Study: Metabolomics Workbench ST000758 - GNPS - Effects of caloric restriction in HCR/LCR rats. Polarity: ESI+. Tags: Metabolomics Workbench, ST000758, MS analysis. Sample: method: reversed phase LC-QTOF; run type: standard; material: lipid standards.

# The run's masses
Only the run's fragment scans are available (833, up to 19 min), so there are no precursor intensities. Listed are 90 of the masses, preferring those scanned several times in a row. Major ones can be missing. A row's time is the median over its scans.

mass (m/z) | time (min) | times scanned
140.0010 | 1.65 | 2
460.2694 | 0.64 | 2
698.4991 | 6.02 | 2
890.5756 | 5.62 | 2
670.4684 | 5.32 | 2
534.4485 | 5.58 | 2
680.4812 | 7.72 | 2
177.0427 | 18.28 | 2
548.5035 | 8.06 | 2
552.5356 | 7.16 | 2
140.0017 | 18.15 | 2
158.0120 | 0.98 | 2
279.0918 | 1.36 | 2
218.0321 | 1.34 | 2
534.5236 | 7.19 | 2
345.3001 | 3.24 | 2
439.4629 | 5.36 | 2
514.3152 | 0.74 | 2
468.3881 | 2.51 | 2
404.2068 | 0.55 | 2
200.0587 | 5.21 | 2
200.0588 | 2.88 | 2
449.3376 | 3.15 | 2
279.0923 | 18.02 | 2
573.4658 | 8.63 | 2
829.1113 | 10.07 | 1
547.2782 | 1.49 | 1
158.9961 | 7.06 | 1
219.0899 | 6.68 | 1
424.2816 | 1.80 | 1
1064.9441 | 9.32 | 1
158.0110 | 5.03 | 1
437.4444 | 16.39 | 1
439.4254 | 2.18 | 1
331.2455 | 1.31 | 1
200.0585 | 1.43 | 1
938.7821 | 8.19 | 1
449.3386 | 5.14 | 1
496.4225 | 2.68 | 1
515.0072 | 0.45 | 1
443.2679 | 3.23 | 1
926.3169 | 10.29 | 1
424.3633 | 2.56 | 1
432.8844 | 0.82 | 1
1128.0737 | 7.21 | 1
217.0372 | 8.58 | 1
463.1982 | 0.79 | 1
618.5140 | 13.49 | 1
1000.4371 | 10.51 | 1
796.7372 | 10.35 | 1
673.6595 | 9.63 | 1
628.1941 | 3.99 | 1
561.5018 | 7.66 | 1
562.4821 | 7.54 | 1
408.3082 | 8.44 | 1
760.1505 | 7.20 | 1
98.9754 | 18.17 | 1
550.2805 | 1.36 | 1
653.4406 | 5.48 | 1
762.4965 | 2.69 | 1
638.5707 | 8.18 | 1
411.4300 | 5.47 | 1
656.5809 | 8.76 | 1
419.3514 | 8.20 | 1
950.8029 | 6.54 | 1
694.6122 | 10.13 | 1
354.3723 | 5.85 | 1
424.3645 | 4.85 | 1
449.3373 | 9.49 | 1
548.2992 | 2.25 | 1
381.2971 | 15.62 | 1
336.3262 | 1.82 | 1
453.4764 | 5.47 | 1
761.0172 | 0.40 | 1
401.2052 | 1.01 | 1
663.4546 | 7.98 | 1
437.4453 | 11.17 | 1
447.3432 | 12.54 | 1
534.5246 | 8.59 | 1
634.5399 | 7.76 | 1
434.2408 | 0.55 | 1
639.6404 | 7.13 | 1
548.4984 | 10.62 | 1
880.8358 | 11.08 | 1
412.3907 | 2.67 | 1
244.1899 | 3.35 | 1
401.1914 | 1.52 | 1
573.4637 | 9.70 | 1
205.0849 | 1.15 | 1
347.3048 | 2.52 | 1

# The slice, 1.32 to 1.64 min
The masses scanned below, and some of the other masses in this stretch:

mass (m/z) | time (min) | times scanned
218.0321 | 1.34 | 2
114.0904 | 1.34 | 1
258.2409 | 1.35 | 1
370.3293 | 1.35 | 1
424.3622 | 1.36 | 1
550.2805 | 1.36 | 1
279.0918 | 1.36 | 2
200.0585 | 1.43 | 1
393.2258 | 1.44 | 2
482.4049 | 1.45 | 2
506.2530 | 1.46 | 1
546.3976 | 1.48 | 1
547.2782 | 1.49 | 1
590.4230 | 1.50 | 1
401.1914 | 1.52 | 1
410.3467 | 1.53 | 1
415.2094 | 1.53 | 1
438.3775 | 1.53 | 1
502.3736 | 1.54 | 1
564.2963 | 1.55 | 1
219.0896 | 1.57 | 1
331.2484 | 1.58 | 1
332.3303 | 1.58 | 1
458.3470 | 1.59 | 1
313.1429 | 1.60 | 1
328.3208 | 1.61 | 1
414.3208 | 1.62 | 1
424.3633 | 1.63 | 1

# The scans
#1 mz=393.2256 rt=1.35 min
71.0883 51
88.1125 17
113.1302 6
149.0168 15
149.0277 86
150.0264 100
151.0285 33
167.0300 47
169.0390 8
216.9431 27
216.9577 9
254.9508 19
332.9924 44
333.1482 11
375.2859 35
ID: Tentative composition C22H33O6+. This scan alone may not settle the call. Some main peaks are unassigned, so the spectrum may be mixed.

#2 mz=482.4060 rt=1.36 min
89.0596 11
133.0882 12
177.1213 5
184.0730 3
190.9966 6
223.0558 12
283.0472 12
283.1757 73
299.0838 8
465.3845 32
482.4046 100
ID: Ion C25H56NO7+, likely [M+NH4]+ of C25H52O7; structure open. (p = 0.90). Class: Organooxygen compounds.
Assigned peaks:
  482.4046 C25H56NO7+ (precursor)
  283.1757 C12H27O7+ (loss of C13H29N)
Ranked candidates for C25H52O7 [M+NH4]+:
  CCCCCCCCCCCCCOCCOCCOCCOCCOCCOCCO: 22%
  CCCCCCCCCCCC(C)OCCOCCOCCOCCOCCOCCO (in silico): 10%
  none of these: 68%

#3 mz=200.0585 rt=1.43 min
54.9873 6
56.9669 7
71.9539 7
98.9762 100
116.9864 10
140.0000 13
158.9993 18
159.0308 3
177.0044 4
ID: Likely calcium adduct ion: CaC7H14NO3+. (p = 0.58)

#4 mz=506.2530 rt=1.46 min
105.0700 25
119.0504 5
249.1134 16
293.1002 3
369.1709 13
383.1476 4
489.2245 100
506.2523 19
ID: Tentative composition C30H36NO6+. (p = 0.57).
Assigned peaks:
  506.2523 C30H36NO6+ (precursor)
  489.2245 C30H33O6+ (loss of NH3)
  369.1709 C22H25O5+ (loss of C8H11NO)
  249.1134 C17H15NO+•
  105.0700 C8H9+

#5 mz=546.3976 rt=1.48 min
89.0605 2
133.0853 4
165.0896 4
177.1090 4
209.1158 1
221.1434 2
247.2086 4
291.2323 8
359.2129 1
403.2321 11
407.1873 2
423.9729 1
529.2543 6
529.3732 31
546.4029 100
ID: Tentative composition C29H56NO8+. This scan alone may not settle the call. (p = 0.67).
Assigned peaks:
  546.4029 C29H56NO8+ (precursor)
  529.3732 C29H53O8+ (loss of NH3)
  403.2321 C20H35O8+ (loss of C9H21N)
  291.2323 C19H31O2+
Ranked candidates for C29H52O8 [M+NH4]+:
  CCCCCCCCCc1ccc(OCCOCCOCCOCCOCCOCCOCCO)cc1: 13%
  CCCCCCC(C)(C)c1ccc(OCCOCCOCCOCCOCCOCCOCCO)cc1: 3%
  none of these: 84%

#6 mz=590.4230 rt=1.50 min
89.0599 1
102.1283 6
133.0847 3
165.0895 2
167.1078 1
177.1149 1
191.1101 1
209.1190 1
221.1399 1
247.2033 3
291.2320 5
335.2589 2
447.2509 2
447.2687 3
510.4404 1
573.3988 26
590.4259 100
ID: Tentative composition C31H60NO9+. This scan alone may not settle the call. (p = 0.77).
Assigned peaks:
  590.4259 C31H60NO9+ (precursor)
  573.3988 C31H57O9+ (loss of NH3)
  291.2320 C19H31O2+

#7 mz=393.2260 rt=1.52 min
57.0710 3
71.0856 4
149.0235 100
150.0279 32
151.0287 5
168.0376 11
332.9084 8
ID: Tentative composition C22H33O6+. This scan alone may not settle the call. (p = 0.72).
Assigned peaks:
  149.0235 C8H5O3+

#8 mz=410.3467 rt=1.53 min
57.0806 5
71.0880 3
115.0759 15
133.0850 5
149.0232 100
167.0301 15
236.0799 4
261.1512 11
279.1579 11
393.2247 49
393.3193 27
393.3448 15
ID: Precursor loses NH3 to 393.3193. Small ions: 115.0759 C6H11O2+.

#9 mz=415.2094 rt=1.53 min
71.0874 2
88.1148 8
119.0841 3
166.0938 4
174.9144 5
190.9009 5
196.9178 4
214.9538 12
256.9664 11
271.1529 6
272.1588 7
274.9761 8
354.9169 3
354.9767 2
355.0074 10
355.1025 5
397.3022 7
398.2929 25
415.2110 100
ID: Tentative composition C22H32NaO6+. Another ion of the same compound would help confirm this.

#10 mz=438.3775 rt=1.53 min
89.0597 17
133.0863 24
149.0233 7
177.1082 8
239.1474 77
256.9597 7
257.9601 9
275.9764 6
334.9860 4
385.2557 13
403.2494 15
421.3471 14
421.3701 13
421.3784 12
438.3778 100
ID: Tentative composition C23H52NO6+. This scan alone may not settle the call.

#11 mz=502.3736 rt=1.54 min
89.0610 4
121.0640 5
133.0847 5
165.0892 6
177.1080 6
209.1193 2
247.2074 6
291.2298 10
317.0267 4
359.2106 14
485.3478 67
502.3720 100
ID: Tentative composition C27H52NO7+. This spectrum alone may not be enough to confirm it. (p = 0.55).
Assigned peaks:
  502.3720 C27H52NO7+ (precursor)
  485.3478 C27H49O7+ (loss of NH3)
  121.0640 C8H9O+
Ranked candidates for C27H48O7 [M+NH4]+:
  CCCCCCC(C)(C)c1ccc(OCCOCCOCCOCCOCCOCCO)cc1: 13%
  CCCCCCCCCc1ccc(OCCOCCOCCOCCOCCOCCO)cc1: 9%
  none of these: 78%

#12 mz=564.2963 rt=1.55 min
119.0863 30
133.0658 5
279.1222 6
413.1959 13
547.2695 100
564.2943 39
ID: Tentative composition C33H42NO7+. (p = 0.57).
Assigned peaks:
  564.2943 C33H42NO7+ (precursor)
  547.2695 C33H39O7+ (loss of NH3)
  413.1959 C24H29O6+ (loss of C9H13NO)
  279.1222 C15H19O5+
  119.0863 C9H11+

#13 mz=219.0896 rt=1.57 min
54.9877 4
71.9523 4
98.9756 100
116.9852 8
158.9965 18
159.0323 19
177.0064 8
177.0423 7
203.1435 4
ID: Reads as metal adduct ion. (p = 0.71)

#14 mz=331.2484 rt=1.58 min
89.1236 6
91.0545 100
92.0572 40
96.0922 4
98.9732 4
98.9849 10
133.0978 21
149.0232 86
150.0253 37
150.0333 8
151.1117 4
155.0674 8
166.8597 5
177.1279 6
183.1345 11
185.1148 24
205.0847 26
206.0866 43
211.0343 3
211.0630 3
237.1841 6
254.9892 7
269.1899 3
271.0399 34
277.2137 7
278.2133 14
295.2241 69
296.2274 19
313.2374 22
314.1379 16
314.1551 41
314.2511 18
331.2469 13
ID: Tentative composition C18H35O5+.

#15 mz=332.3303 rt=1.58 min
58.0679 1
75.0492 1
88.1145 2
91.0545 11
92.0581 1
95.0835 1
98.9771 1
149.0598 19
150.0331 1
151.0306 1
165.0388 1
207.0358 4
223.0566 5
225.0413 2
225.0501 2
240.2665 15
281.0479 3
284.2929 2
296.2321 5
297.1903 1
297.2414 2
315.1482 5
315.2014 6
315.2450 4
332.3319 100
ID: Tentative composition C23H42N+.

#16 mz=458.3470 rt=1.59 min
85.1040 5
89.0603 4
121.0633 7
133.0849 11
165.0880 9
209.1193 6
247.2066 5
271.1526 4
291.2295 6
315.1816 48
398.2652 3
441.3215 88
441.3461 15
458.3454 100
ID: Ion C25H48NO6+, likely [M+NH4]+ of C25H44O6; structure open. (p = 0.99). Class: Benzene and substituted derivatives.
Assigned peaks:
  458.3454 C25H48NO6+ (precursor)
  441.3215 C25H45O6+ (loss of NH3)
  315.1816 C16H27O6+ (loss of C9H21N)
  271.1526 C14H23O5+ (loss of C11H25NO)
  247.2066 C17H27O+
Ranked candidates for C25H44O6 [M+NH4]+:
  CCCCCCC(C)(C)c1ccc(OCCOCCOCCOCCOCCO)cc1: 50%
  CCCCCCCCCc1ccc(OCCOCCOCCOCCOCCO)cc1: 6%
  CCC(C)CCC(CC)c1ccc(OCCOCCOCCOCCOCCO)cc1: 4%
  CCCCCC(C)(CC)c1ccc(OCCOCCOCCOCCOCCO)cc1: 4%
  none of these: 36%

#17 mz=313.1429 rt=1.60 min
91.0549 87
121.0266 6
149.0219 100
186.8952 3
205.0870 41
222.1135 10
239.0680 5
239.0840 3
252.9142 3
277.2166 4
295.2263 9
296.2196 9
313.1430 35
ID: Tentative composition C19H21O4+. This spectrum alone may not be enough to confirm it. (p = 0.65).
Assigned peaks:
  313.1430 C19H21O4+ (precursor)
  205.0870 C12H13O3+ (loss of C7H8O)
  91.0549 C7H7+
Ranked candidates for C19H20O4 [M+H]+:
  Benzyl butyl phthalate, CCCCOC(=O)c1ccccc1C(=O)OCc1ccccc1: 48%
  none of these: 52%

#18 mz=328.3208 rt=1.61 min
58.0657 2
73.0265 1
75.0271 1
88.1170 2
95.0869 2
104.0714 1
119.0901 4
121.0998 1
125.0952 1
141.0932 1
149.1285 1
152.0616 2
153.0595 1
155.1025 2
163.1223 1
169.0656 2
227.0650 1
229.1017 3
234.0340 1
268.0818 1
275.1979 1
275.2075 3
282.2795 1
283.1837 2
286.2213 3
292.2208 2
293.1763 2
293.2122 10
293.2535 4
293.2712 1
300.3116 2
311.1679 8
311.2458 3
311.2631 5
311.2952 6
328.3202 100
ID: Tentative composition C20H42NO2+.

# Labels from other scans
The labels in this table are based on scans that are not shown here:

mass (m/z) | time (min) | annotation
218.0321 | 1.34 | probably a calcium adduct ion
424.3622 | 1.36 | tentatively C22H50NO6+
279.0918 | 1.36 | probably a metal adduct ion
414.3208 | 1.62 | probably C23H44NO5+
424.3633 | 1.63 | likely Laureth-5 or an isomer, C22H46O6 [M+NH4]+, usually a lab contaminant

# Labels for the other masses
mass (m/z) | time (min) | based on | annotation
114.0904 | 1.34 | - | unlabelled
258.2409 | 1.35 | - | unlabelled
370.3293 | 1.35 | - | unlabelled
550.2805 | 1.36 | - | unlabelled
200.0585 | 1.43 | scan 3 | probably a calcium adduct ion
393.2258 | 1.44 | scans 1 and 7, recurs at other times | tentatively C22H33O6+ (the spectrum may be mixed) (perhaps background, or a peak's tail)
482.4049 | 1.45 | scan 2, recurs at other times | probably C25H52O7 [M+NH4]+ (perhaps background, or a peak's tail)
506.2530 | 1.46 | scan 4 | tentatively C30H36NO6+
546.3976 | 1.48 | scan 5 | tentatively C29H56NO8+
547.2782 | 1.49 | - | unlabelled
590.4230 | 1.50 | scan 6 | tentatively C31H60NO9+
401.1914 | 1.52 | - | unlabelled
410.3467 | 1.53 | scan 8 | unlabelled
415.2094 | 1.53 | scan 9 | tentatively C22H32NaO6+
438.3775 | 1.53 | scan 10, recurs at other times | tentatively C23H52NO6+ (perhaps background, or a peak's tail)
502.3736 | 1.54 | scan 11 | tentatively C27H52NO7+
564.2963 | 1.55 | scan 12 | tentatively C33H42NO7+
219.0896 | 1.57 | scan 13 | probably a metal adduct ion
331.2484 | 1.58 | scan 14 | tentatively C18H35O5+
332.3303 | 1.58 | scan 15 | tentatively C23H42N+
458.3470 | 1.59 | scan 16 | probably C25H44O6 [M+NH4]+
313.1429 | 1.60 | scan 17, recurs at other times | tentatively C19H21O4+ (perhaps background, or a peak's tail)
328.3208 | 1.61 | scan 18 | tentatively C20H42NO2+